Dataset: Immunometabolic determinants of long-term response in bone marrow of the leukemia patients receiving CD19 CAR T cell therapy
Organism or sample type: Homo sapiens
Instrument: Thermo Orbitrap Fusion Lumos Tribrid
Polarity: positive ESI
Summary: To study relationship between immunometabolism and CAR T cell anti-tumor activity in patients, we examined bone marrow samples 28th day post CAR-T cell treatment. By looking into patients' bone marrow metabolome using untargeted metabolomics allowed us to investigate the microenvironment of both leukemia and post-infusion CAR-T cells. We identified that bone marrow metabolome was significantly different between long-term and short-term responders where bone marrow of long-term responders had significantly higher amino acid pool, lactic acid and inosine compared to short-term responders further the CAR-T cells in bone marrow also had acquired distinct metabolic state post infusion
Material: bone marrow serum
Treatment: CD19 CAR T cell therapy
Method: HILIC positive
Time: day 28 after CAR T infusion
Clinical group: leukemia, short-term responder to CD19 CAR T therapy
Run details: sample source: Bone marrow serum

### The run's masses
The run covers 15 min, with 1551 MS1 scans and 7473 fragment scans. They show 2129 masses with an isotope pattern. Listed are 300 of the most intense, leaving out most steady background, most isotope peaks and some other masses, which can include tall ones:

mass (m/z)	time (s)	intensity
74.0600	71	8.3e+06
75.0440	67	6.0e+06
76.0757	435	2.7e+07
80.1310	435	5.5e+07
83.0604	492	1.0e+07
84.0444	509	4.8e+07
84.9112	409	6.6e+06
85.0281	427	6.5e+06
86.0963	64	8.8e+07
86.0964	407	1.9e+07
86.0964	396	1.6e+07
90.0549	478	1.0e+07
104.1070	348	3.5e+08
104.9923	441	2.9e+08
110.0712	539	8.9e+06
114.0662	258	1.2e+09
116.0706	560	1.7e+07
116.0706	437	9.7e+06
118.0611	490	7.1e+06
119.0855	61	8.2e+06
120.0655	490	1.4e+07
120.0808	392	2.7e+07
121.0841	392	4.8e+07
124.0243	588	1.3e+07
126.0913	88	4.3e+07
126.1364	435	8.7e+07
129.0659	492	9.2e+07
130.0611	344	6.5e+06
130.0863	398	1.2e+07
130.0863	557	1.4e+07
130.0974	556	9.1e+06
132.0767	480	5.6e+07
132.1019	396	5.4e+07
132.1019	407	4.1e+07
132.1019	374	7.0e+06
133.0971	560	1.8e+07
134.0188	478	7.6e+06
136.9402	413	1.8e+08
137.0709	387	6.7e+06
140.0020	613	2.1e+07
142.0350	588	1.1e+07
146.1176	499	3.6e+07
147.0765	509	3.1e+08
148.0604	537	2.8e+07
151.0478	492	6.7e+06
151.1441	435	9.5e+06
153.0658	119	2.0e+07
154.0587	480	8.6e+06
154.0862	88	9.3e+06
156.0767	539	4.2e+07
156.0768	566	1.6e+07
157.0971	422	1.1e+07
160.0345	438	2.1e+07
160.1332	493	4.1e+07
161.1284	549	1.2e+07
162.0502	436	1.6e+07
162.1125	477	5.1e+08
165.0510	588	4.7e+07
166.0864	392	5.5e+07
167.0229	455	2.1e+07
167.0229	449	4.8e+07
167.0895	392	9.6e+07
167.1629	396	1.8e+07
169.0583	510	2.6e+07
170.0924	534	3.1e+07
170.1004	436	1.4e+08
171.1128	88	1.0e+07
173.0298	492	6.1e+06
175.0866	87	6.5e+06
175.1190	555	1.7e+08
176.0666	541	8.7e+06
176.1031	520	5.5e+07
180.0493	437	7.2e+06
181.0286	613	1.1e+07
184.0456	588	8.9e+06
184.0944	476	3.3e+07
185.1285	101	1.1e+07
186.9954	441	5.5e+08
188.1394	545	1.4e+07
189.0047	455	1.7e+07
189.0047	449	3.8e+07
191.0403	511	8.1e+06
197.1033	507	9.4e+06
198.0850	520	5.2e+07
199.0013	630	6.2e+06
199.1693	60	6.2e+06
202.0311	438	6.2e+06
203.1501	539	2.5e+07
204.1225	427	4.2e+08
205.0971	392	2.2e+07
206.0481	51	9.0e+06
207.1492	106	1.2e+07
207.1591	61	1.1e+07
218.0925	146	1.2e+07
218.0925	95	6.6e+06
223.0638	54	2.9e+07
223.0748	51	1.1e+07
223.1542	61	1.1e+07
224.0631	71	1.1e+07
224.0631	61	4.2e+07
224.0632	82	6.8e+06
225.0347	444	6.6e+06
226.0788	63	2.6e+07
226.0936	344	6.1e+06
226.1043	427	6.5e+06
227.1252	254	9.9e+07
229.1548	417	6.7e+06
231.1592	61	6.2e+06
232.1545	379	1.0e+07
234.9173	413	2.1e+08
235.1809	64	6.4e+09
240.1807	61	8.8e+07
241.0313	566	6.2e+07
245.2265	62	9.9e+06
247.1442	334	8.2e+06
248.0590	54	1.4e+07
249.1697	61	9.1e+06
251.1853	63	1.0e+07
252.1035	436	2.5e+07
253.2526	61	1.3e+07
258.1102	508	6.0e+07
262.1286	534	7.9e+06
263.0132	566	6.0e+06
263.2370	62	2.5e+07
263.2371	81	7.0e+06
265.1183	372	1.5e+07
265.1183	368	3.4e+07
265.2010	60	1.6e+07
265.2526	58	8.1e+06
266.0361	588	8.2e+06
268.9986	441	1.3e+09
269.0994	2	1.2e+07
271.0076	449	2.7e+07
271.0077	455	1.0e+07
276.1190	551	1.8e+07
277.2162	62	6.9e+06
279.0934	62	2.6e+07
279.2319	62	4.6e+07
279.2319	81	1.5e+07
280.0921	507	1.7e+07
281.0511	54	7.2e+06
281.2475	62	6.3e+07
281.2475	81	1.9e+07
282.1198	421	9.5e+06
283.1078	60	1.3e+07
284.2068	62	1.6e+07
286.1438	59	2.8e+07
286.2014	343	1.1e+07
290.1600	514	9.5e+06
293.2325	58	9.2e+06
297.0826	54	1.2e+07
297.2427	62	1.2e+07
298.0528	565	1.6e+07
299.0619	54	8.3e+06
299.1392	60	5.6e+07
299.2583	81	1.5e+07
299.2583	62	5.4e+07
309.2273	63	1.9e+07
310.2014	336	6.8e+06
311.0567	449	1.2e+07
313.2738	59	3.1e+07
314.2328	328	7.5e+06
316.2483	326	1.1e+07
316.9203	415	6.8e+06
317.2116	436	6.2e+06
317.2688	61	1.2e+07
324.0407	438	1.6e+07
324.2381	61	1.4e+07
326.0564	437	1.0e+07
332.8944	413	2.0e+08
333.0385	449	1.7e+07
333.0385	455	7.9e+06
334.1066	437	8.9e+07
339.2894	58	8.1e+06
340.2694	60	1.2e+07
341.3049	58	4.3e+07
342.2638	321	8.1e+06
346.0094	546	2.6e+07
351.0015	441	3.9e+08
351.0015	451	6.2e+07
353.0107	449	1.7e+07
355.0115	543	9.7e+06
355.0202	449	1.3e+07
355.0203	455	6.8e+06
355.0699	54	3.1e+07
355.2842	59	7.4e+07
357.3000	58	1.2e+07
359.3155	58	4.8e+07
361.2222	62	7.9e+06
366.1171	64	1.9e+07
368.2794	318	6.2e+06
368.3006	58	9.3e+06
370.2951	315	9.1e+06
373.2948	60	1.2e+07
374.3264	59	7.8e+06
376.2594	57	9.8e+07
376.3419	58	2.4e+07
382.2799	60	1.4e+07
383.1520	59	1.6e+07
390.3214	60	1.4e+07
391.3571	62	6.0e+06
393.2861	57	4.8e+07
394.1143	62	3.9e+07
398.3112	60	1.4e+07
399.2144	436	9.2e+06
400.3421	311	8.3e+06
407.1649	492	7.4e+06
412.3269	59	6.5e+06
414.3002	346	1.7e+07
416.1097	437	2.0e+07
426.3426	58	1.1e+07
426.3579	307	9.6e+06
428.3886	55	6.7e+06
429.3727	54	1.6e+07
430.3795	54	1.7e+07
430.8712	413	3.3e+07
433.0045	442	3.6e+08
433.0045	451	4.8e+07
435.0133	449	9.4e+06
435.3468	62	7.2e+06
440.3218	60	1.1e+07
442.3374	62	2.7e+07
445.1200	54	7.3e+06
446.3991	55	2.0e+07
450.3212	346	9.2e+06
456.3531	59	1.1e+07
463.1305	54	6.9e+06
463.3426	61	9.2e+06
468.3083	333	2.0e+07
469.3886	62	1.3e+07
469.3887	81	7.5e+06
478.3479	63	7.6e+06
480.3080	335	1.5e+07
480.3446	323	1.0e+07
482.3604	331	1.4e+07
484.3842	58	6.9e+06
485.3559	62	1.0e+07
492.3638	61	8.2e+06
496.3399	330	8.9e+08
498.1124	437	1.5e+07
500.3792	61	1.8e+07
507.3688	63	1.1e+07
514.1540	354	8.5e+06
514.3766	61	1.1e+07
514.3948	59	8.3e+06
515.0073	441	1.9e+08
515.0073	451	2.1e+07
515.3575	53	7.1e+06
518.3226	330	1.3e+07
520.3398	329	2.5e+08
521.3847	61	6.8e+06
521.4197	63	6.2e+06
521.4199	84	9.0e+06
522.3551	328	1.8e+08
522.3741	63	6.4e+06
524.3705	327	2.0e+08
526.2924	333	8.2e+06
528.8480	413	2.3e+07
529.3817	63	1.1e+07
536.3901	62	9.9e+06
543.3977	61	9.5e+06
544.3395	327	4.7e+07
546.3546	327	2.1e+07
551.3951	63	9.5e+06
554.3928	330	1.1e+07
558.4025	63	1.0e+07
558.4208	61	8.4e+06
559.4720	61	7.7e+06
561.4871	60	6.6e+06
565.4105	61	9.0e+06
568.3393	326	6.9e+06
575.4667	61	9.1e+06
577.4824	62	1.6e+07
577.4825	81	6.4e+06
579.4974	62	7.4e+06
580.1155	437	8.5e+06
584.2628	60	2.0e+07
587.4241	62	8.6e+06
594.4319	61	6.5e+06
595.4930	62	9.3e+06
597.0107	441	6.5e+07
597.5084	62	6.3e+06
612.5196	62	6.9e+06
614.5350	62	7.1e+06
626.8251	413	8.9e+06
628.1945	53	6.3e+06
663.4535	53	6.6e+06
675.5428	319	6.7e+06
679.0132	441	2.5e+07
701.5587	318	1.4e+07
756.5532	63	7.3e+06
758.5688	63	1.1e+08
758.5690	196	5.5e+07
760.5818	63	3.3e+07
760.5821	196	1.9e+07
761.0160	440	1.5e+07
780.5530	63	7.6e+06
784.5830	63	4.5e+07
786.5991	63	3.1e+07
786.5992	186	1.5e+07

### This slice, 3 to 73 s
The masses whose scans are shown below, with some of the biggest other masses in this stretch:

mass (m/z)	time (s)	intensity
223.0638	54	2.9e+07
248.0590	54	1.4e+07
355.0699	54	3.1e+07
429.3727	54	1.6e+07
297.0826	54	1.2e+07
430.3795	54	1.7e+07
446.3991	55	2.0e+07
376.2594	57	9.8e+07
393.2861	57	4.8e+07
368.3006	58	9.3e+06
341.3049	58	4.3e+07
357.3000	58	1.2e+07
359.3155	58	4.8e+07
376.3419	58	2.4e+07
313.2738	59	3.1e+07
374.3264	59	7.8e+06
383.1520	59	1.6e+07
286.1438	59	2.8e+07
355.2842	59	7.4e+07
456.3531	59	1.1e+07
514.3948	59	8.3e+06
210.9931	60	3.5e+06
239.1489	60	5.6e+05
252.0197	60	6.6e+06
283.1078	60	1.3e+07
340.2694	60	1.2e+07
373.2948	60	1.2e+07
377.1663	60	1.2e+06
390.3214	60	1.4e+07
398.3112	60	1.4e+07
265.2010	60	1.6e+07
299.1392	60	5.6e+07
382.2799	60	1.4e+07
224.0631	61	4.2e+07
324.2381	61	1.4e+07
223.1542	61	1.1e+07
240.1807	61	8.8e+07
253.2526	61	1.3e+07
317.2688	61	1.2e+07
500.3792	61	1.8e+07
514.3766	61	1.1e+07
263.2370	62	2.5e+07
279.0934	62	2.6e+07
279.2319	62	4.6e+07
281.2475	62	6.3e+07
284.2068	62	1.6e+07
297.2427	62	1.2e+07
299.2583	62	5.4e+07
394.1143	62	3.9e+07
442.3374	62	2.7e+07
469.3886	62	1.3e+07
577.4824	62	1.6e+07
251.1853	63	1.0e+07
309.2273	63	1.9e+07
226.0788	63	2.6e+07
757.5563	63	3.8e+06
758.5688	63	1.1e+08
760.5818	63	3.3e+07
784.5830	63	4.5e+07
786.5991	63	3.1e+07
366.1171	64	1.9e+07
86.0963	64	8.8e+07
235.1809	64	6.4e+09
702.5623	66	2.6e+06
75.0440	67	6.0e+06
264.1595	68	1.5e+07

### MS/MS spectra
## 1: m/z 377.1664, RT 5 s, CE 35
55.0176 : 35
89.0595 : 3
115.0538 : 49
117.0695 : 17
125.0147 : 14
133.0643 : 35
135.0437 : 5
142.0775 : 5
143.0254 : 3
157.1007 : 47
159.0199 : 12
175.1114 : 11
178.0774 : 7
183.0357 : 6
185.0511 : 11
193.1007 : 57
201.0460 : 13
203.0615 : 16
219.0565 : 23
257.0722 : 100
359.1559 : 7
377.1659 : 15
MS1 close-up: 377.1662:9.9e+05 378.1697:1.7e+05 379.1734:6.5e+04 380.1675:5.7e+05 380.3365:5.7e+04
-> Ion formula probably C24H26O2P+.

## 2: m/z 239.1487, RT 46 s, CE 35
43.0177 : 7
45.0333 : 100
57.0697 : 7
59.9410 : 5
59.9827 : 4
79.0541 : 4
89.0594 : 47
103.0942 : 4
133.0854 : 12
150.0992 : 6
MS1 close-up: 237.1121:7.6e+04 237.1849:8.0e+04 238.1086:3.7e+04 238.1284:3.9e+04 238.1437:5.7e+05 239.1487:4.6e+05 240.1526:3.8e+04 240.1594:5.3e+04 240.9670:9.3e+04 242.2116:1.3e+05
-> [M+H]+ of C10H22O6; probably pentaethylene glycol, OCCOCCOCCOCCOCCO or a near isomer.
Assigned peaks:
  43.0177 C2H3O+
  45.0333 C2H5O+
  57.0697 C4H9+
  79.0541 C6H7+
  89.0594 C4H9O2+
  133.0854 C6H13O3+
Ranked candidates for C10H22O6 [M+H]+:
  0.32 pentaethylene glycol, OCCOCCOCCOCCOCCO
  0.68 other

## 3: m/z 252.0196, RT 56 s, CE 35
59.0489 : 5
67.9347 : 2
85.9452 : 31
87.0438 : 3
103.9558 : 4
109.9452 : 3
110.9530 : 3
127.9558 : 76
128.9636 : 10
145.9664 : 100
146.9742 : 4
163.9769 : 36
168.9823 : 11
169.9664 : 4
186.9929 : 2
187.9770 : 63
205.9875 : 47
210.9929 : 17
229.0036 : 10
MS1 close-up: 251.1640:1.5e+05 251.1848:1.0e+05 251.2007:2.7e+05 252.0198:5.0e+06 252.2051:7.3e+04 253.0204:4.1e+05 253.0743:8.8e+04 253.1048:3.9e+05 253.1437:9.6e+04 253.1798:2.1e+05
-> Reads as inorganic or metal-containing ion.

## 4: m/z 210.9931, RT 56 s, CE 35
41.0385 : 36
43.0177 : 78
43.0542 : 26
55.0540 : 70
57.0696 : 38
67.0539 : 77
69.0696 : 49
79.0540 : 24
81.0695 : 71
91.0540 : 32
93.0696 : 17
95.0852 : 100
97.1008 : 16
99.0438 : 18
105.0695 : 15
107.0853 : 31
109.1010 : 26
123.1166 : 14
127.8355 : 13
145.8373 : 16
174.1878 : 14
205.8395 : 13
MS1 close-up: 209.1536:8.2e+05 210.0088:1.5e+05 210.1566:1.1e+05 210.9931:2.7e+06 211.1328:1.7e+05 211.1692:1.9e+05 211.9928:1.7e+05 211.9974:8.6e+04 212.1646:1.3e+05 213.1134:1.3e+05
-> No formula scored well. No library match.

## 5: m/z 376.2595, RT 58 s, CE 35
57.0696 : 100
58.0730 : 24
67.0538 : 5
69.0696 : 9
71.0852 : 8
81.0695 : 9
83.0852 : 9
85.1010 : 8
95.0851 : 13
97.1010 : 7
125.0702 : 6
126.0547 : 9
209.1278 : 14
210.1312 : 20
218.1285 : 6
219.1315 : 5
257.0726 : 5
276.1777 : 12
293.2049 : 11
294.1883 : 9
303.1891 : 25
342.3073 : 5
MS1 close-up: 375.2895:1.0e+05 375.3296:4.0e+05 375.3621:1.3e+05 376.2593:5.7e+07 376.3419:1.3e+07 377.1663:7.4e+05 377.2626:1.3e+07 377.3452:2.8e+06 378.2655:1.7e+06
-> [M+H]+ of C21H33N3O3; a weak lead is CC(C)(C)C(=O)Nc1cc(NC(=O)C(C)(C)C)cc(NC(=O)C(C)(C)C)c1 or something close to it.
Assigned peaks:
  57.0696 C4H9+
  67.0538 C5H7+
  69.0696 C5H9+
  71.0852 C5H11+
  81.0695 C6H9+
  83.0852 C6H11+
  85.1010 C6H13+
  95.0851 C7H11+
  97.1010 C7H13+
  125.0702 C6H9N2O+
  126.0547 C6H8NO2+
  209.1278 C11H17N2O2+
  218.1285 C12H16N3O+
Ranked candidates for C21H33N3O3 [M+H]+:
  0.31 CC(C)(C)C(=O)Nc1cc(NC(=O)C(C)(C)C)cc(NC(=O)C(C)(C)C)c1
  0.06 CC(C)(C)C(=O)Nc1ccc(NC(=O)C(C)(C)C)c(NC(=O)C(C)(C)C)c1
  0.05 CC(C)(C)C(=O)Nc1cccc(NC(=O)C(C)(C)C)c1NC(=O)C(C)(C)C
  0.04 CC(C)CC(=O)Nc1cc(NC(=O)C(C)(C)C)cc(NC(=O)C(C)(C)C)c1
  0.04 N-[3,5-bis(2-methylbutanoylamino)phenyl]-2-methylbutanamide, CCC(C)C(=O)Nc1cc(NC(=O)C(C)CC)cc(NC(=O)C(C)CC)c1
  0.50 other

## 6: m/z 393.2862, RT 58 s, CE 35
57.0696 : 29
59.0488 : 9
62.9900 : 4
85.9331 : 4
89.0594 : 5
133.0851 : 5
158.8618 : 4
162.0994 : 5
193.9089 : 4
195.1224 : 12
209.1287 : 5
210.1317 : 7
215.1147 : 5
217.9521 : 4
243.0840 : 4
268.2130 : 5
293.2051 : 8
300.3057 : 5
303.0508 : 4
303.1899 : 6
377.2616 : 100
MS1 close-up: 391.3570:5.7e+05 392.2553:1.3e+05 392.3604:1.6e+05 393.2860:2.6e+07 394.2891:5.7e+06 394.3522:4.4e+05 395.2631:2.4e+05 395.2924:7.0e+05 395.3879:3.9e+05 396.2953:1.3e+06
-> Appears at about the same time as scan 5, and the two masses fit one molecule, C21H33N3O3, as [M+H]+ there and [M+NH4]+ here. So this ion is probably C21H37N4O3+.

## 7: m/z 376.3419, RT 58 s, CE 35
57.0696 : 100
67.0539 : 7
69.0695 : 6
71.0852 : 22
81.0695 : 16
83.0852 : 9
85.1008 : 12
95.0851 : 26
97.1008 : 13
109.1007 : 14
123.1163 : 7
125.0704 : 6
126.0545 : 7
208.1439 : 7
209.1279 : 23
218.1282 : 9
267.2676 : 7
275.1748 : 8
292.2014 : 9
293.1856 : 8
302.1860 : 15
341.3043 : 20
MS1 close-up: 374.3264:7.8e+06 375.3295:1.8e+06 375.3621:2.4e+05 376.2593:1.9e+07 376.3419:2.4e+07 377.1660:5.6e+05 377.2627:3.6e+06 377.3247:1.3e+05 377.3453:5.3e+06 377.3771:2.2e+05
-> Likely the lipid MG 18:0 (C21H42O4, [M+NH4]+).
Assigned peaks:
  57.0696 C4H9+
  67.0539 C5H7+
  69.0695 C5H9+
  71.0852 C5H11+
  81.0695 C6H9+
  83.0852 C6H11+
  85.1008 C6H13+
  95.0851 C7H11+
  97.1008 C7H13+
  109.1007 C8H13+
  123.1163 C9H15+
  267.2676 C18H35O+
  341.3043 C21H41O3+ (loss of H2O + NH3)

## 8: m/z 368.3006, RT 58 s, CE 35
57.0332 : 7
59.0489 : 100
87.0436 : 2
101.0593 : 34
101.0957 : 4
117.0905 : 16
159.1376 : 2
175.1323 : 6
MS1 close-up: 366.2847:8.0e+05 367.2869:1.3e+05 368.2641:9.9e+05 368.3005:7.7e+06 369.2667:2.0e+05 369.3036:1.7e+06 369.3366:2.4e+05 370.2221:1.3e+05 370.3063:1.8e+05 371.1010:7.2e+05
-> Likely formula C18H38O6 ([M+NH4]+, ion C18H42NO6+). Likely class: Organooxygen compounds.
Assigned peaks:
  57.0332 C3H5O+
  59.0489 C3H7O+
  101.0593 C5H9O2+
  117.0905 C6H13O2+
  175.1323 C9H19O3+
Ranked candidates for C18H38O6 [M+NH4]+:
  0.18 CCCOC(C)COC(C)COC(C)COC(C)COC(C)CO
  0.13 CC(O)COC(C)COC(C)COC(C)COC(C)COC(C)C (in silico)
  0.08 CCCOCC(C)OCC(C)OCC(C)OCC(C)OCC(C)O
  0.03 CC(C)OC(C)COC(C)COC(C)COC(C)COC(C)CO
  0.58 other

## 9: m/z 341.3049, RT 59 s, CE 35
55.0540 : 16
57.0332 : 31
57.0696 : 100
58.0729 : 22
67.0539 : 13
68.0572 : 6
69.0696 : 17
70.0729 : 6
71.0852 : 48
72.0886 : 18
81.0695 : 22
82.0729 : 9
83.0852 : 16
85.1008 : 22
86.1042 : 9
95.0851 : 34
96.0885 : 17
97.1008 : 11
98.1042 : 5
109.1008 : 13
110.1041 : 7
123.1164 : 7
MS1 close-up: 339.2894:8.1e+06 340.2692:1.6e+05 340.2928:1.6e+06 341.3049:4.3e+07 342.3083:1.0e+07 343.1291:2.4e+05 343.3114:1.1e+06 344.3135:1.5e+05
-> Elutes with scan 7, and the two masses fit one molecule, C21H42O4, as [M+NH4]+ there and [M+H-H2O]+ here. Likely the lipid MG 18:0 (C21H42O4, [M+H-H2O]+).
Assigned peaks:
  55.0540 C4H7+
  57.0332 C3H5O+
  57.0696 C4H9+
  67.0539 C5H7+
  69.0696 C5H9+
  71.0852 C5H11+
  81.0695 C6H9+
  83.0852 C6H11+
  85.1008 C6H13+
  95.0851 C7H11+
  97.1008 C7H13+
  109.1008 C8H13+
  123.1164 C9H15+

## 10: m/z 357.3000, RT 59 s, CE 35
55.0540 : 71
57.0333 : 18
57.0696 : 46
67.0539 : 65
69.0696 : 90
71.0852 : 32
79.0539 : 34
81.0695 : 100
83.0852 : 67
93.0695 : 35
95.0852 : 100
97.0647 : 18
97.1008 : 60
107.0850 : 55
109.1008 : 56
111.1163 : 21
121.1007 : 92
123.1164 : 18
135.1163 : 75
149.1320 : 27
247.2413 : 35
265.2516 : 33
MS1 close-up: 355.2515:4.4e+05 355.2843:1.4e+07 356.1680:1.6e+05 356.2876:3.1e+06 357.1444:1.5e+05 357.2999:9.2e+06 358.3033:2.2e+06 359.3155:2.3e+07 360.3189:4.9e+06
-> [M+H]+ of MG 18:1, C21H40O4.
Assigned peaks:
  55.0540 C4H7+
  57.0333 C3H5O+
  57.0696 C4H9+
  67.0539 C5H7+
  69.0696 C5H9+
  71.0852 C5H11+
  79.0539 C6H7+
  81.0695 C6H9+
  83.0852 C6H11+
  93.0695 C7H9+
  95.0852 C7H11+
  97.0647 C6H9O+
  97.1008 C7H13+
  107.0850 C8H11+
  109.1008 C8H13+
  111.1163 C8H15+
  121.1007 C9H13+
  123.1164 C9H15+
  135.1163 C10H15+
  149.1320 C11H17+
  247.2413 C18H31+
  265.2516 C18H33O+ (loss of C3H8O3)

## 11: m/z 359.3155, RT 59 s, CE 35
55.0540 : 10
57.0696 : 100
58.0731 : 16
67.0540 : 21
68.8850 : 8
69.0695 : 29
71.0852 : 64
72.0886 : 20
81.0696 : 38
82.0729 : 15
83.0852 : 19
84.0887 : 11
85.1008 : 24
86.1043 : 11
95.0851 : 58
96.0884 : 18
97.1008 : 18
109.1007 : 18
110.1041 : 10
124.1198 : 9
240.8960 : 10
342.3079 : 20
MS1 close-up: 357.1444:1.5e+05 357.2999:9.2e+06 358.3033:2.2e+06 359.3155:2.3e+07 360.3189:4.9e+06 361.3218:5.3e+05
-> Comes out with scan 7, and the two masses fit one molecule, C21H42O4, as [M+NH4]+ there and [M+H]+ here. [M+H]+ of MG 18:0, C21H42O4; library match, given at the level the spectrum supports.
Assigned peaks:
  55.0540 C4H7+
  57.0696 C4H9+
  67.0540 C5H7+
  69.0695 C5H9+
  71.0852 C5H11+
  81.0696 C6H9+
  83.0852 C6H11+
  85.1008 C6H13+
  95.0851 C7H11+
  97.1008 C7H13+
  109.1007 C8H13+

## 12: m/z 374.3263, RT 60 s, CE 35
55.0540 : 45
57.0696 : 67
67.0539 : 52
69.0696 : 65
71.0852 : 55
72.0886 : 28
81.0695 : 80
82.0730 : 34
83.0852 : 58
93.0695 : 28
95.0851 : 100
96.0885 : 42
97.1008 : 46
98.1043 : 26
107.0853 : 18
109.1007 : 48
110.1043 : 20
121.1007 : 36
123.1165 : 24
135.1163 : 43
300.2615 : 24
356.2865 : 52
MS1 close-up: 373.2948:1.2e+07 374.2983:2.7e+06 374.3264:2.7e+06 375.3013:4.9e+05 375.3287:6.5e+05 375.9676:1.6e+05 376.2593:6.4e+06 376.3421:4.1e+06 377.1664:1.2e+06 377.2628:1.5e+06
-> Comes out with scan 10, and the two masses fit one molecule, C21H40O4, as [M+H]+ there and [M+NH4]+ here. Likely the lipid MG 18:1 (C21H40O4, [M+NH4]+). The spectrum may be mixed.
Assigned peaks:
  55.0540 C4H7+
  57.0696 C4H9+
  67.0539 C5H7+
  69.0696 C5H9+
  71.0852 C5H11+
  81.0695 C6H9+
  83.0852 C6H11+
  93.0695 C7H9+
  95.0851 C7H11+
  97.1008 C7H13+
  107.0853 C8H11+
  109.1007 C8H13+
  121.1007 C9H13+
  123.1165 C9H15+
  135.1163 C10H15+

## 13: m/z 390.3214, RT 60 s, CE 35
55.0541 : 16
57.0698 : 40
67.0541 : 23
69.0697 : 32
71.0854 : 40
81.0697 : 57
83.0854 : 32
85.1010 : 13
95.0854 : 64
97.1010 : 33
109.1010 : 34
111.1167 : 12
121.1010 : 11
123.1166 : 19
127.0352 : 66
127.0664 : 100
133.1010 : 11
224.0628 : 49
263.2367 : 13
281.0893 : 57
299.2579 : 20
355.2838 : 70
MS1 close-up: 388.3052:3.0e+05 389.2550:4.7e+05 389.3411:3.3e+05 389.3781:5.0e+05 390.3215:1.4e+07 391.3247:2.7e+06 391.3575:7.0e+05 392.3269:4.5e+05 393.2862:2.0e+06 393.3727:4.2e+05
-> Likely formula C21H40O5 ([M+NH4]+, ion C21H44NO5+).
Assigned peaks:
  55.0541 C4H7+
  57.0698 C4H9+
  67.0541 C5H7+
  69.0697 C5H9+
  71.0854 C5H11+
  81.0697 C6H9+
  83.0854 C6H11+
  85.1010 C6H13+
  95.0854 C7H11+
  97.1010 C7H13+
  109.1010 C8H13+
  111.1167 C8H15+
  121.1010 C9H13+
  123.1166 C9H15+
  133.1010 C10H13+
  263.2367 C18H31O+
  299.2579 C18H35O3+ (loss of C3H9NO2)
  355.2838 C21H39O4+ (loss of H2O + NH3)

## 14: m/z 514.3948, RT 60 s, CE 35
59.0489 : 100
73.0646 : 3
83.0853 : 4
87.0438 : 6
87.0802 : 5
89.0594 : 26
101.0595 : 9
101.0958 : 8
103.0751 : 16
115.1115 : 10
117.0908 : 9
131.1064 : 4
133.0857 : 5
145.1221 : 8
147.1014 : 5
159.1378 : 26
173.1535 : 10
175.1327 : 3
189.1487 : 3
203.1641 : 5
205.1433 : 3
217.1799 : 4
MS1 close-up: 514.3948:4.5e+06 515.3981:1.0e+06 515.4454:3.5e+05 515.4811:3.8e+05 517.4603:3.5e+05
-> Ion formula probably C25H56NO9+.
Assigned peaks:
  59.0489 C3H7O+
  83.0853 C6H11+
  87.0438 C4H7O2+
  87.0802 C5H11O+
  89.0594 C4H9O2+
  101.0595 C5H9O2+
  101.0958 C6H13O+
  103.0751 C5H11O2+
  115.1115 C7H15O+
  117.0908 C6H13O2+
  131.1064 C7H15O2+
  133.0857 C6H13O3+
  145.1221 C8H17O2+
  147.1014 C7H15O3+
  159.1378 C9H19O2+
  173.1535 C10H21O2+
  203.1641 C11H23O3+
  217.1799 C12H25O3+

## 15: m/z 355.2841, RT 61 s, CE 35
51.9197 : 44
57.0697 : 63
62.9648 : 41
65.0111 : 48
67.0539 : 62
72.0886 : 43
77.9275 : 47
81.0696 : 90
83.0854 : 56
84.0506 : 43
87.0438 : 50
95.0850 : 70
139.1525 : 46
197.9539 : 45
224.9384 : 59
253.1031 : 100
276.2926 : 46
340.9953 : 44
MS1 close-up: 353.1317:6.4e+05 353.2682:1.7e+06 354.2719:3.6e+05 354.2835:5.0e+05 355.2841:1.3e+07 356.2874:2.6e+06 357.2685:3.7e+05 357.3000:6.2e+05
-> Comes out with scan 13, and together they fit one molecule, C21H40O5, as [M+NH4]+ there and [M+H-H2O]+ here. So this ion is probably C21H39O4+.

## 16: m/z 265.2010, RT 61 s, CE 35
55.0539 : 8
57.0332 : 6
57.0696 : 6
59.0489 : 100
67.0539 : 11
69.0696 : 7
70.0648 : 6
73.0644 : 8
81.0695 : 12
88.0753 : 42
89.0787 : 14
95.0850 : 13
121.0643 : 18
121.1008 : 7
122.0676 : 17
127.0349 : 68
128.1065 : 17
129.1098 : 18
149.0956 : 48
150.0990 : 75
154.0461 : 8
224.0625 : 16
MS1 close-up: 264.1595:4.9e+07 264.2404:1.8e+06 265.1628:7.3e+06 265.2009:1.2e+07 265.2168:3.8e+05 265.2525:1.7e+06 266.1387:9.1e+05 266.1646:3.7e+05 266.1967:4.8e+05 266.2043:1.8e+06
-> By mass alone: 128.1065 C7H14NO+, 88.0753 C4H10NO+, 73.0644 C4H9O+, 70.0648 C4H8N+, 59.0489 C3H7O+, 57.0696 C4H9+, 57.0332 C3H5O+, 55.0539 C4H7+. No formula scored well. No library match.

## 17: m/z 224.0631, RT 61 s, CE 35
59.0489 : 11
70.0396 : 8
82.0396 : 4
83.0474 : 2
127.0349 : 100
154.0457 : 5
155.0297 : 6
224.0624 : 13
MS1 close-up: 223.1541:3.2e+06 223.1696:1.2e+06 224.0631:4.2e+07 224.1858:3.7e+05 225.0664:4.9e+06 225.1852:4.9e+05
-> [M+H]+ of C10H7F2N3O; a weak lead is 1-(2,4-difluorophenyl)-2-(1,2,4-triazol-1-yl)ethanone, O=C(Cn1cncn1)c1ccc(F)cc1F or something close to it.
Assigned peaks:
  127.0349 C7H5F2+ (loss of C3H3N3O)
  154.0457 C8H6F2N+ (loss of C2H2N2O)
  155.0297 C8H5F2O+ (loss of C2H3N3)
  224.0624 C10H8F2N3O+ (precursor)
Ranked candidates for C10H7F2N3O [M+H]+:
  0.31 1-(2,4-difluorophenyl)-2-(1,2,4-triazol-1-yl)ethanone, O=C(Cn1cncn1)c1ccc(F)cc1F
  0.10 1-(2,5-difluorophenyl)-2-(1,2,4-triazol-1-yl)ethanone, O=C(Cn1cncn1)c1cc(F)ccc1F
  0.59 other

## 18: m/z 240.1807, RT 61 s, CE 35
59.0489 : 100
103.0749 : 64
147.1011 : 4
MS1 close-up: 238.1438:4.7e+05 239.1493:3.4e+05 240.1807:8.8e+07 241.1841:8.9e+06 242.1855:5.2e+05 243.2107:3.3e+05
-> [M+NH4]+ of C10H22O5; best candidate, uncertain: Tetraglyme, COCCOCCOCCOCCOC.
Assigned peaks:
  59.0489 C3H7O+
  103.0749 C5H11O2+
Ranked candidates for C10H22O5 [M+NH4]+:
  0.56 Tetraglyme, COCCOCCOCCOCCOC
  0.44 other

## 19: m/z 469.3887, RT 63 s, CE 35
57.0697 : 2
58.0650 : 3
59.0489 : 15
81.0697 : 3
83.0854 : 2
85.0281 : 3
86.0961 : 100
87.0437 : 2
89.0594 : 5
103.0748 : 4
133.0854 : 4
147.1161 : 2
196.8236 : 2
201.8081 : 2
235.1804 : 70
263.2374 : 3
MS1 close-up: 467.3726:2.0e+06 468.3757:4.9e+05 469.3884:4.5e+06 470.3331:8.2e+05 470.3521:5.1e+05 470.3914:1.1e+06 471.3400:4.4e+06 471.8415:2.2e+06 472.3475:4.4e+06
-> By mass alone: 86.0961 C5H12N+, 59.0489 C3H7O+. No formula scored well. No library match.

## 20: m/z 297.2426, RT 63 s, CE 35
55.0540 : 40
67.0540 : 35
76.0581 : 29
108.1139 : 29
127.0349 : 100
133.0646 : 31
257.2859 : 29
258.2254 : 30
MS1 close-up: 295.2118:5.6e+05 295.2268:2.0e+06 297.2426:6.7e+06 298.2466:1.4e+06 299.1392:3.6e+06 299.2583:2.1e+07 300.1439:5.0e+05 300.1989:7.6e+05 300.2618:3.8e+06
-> Ion formula C18H33O3+; adduct and structure open. Another ion of the same compound would help confirm this. Some main peaks are unassigned, so the spectrum may be mixed.

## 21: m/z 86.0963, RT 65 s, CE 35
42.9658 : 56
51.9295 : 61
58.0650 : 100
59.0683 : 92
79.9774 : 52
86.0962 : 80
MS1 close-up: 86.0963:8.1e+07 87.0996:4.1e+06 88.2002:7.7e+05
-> Ion formula C5H12N+; adduct and structure open. Possibly formed in the source. Some main peaks are unassigned, so the spectrum may be mixed.

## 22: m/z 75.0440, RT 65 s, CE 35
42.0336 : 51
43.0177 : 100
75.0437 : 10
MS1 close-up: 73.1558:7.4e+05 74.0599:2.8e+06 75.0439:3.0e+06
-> Likely formula C3H6O2 ([M+H]+, ion C3H7O2+).
Assigned peaks:
  43.0177 C2H3O+ (loss of CH4O)
  75.0437 C3H7O2+ (precursor)
Ranked candidates for C3H6O2 [M+H]+:
  0.41 Methyl acetate, COC(C)=O
  0.59 other

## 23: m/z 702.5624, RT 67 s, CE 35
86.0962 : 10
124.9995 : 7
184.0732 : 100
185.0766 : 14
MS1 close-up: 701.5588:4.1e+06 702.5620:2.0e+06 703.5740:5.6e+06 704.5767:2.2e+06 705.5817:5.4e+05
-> [M+H]+ of SM 34:2;O2, C39H77N2O6P. The selected precursor is its M+1 isotope peak.

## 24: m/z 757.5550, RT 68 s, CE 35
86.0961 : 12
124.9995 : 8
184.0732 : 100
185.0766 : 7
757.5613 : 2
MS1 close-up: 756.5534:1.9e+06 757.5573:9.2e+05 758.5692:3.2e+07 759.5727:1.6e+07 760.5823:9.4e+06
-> [M+H]+ of PC 34:3, C42H78NO8P. The selected precursor is its M+1 isotope peak.

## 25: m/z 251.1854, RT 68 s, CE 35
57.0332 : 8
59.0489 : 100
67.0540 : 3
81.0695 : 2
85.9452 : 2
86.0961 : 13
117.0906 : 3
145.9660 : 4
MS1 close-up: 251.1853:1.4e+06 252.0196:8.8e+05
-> By mass alone: 86.0961 C5H12N+, 59.0489 C3H7O+. No formula scored well. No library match.

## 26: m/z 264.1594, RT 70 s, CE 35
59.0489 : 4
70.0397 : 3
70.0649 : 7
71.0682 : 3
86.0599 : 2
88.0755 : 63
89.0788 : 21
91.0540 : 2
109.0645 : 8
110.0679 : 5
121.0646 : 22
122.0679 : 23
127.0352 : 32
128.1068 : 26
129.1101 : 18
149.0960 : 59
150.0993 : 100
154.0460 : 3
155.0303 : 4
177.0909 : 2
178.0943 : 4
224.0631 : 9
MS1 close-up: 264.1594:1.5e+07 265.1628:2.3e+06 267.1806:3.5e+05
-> Likely formula C15H21NO3 ([M+H]+, ion C15H22NO3+). Some main peaks are unassigned, so the spectrum may be mixed.

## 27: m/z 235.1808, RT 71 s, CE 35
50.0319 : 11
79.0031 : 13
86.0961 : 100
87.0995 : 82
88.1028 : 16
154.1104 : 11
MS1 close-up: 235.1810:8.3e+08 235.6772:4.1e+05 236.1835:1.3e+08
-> Likely formula C14H22N2O ([M+H]+, ion C14H23N2O+). Some main peaks are unassigned, so the spectrum may be mixed.

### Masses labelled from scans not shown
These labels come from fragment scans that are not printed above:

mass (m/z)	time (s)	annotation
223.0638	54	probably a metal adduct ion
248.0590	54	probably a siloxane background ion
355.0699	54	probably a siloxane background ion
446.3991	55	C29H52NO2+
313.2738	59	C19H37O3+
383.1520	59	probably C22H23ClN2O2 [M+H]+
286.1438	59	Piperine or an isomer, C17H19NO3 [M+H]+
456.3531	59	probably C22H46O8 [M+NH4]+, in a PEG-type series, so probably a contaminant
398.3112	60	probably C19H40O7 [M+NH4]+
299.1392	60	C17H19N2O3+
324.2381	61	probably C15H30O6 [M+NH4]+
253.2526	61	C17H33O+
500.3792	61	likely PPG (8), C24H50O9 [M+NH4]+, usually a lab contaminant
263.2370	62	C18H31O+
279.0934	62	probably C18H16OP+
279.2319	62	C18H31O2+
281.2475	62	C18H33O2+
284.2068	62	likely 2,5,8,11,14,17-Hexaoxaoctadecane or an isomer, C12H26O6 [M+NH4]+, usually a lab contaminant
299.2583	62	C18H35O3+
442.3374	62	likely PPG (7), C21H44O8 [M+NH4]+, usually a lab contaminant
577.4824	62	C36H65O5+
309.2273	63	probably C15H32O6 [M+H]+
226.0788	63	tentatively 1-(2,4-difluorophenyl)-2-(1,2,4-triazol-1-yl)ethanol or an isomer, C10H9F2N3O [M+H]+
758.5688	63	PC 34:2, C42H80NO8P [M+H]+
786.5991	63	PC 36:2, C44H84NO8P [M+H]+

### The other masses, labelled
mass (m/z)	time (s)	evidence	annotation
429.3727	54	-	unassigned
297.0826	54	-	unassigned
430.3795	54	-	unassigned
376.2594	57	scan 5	tentatively CC(C)(C)C(=O)Nc1cc(NC(=O)C(C)(C)C)cc(NC(=O)C(C)(C)C)c1 or an isomer, C21H33N3O3 [M+H]+, usually a lab contaminant
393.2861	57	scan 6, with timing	probably [M+NH4]+ of the molecule that gives 376.2594 (C21H33N3O3), usually a lab contaminant
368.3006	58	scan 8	probably C18H38O6 [M+NH4]+, in a PEG-type series, so probably a contaminant
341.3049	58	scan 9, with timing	probably [M+H-H2O]+ of the molecule that gives 359.3155 (putatively MG 18:0)
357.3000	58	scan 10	MG 18:1, C21H40O4 [M+H]+
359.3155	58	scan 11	putatively MG 18:0, C21H42O4 [M+H]+
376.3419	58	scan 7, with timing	probably [M+NH4]+ of the molecule that gives 359.3155 (putatively MG 18:0)
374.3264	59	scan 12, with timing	probably [M+NH4]+ of the molecule that gives 357.3000 (MG 18:1)
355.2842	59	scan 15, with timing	probably [M+H-H2O]+ of the molecule that gives 390.3214 (C21H40O5)
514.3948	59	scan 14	tentatively C25H56NO9+, in a PEG-type series, so probably a contaminant
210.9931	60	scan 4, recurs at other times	unassigned (perhaps background, or a peak's tail)
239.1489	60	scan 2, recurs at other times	likely pentaethylene glycol or an isomer, C10H22O6 [M+H]+, usually a lab contaminant (perhaps background, or a peak's tail)
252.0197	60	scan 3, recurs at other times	probably an inorganic or metal-containing ion (perhaps background, or a peak's tail)
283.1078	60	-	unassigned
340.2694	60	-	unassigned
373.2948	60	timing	probably [M+H]+ of the molecule that gives 390.3214 (C21H40O5)
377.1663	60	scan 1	tentatively C24H26O2P+
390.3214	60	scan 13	probably C21H40O5 [M+NH4]+
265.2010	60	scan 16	unassigned
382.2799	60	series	probably an ethoxylated polymer, one of a series 44.026 Da apart in neutral mass
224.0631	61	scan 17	tentatively 1-(2,4-difluorophenyl)-2-(1,2,4-triazol-1-yl)ethanone or an isomer, C10H7F2N3O [M+H]+
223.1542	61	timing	probably [M+H]+ of the molecule that gives 240.1807 (tentatively Tetraglyme), usually a lab contaminant
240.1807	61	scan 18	tentatively Tetraglyme, C10H22O5 [M+NH4]+, usually a lab contaminant
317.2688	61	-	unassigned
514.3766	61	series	probably an ethoxylated polymer, one of a series 44.026 Da apart in neutral mass
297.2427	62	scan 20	probably C18H33O3+ (the spectrum may be mixed)
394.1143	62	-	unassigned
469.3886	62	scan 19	unassigned
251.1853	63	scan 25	unassigned
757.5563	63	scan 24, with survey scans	probably an isotope peak of 756.5532
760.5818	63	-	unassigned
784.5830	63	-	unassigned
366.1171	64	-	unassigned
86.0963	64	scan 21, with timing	C5H12N+, probably an in-source fragment of the molecule that gives 235.1809 (C14H22N2O)
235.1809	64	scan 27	probably C14H22N2O [M+H]+ (the spectrum may be mixed)
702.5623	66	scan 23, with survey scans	probably an isotope peak of 701.5589
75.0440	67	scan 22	probably C3H6O2 [M+H]+
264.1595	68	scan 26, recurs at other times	probably C15H21NO3 [M+H]+ (the spectrum may be mixed) (perhaps background, or a peak's tail)

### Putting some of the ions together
- At 57 s, 2 masses probably come from one molecule, tentatively CC(C)(C)C(=O)Nc1cc(NC(=O)C(C)(C)C)cc(NC(=O)C(C)(C)C)c1 or an isomer (C21H33N3O3), usually a lab contaminant: 376.2594 [M+H]+ and 393.2861 [M+NH4]+.
- At 58 s, 3 masses probably come from one molecule, putatively MG 18:0 (C21H42O4): 359.3155 [M+H]+, 376.3419 [M+NH4]+ and 341.3049 [M+H-H2O]+.
- At 58 s, 2 masses probably come from one molecule, MG 18:1 (C21H40O4): 357.3000 [M+H]+ and 374.3264 [M+NH4]+.
- At 60 s, 3 masses probably come from one molecule, C21H40O5: 390.3214 [M+NH4]+, 373.2948 [M+H]+ and 355.2842 [M+H-H2O]+.
- At 61 s, 2 masses probably come from one molecule, tentatively Tetraglyme (C10H22O5), usually a lab contaminant: 240.1807 [M+NH4]+ and 223.1542 [M+H]+.
- At 64 s, 2 masses probably come from one molecule, C14H22N2O: 235.1809 [M+H]+ and 86.0963 fragment.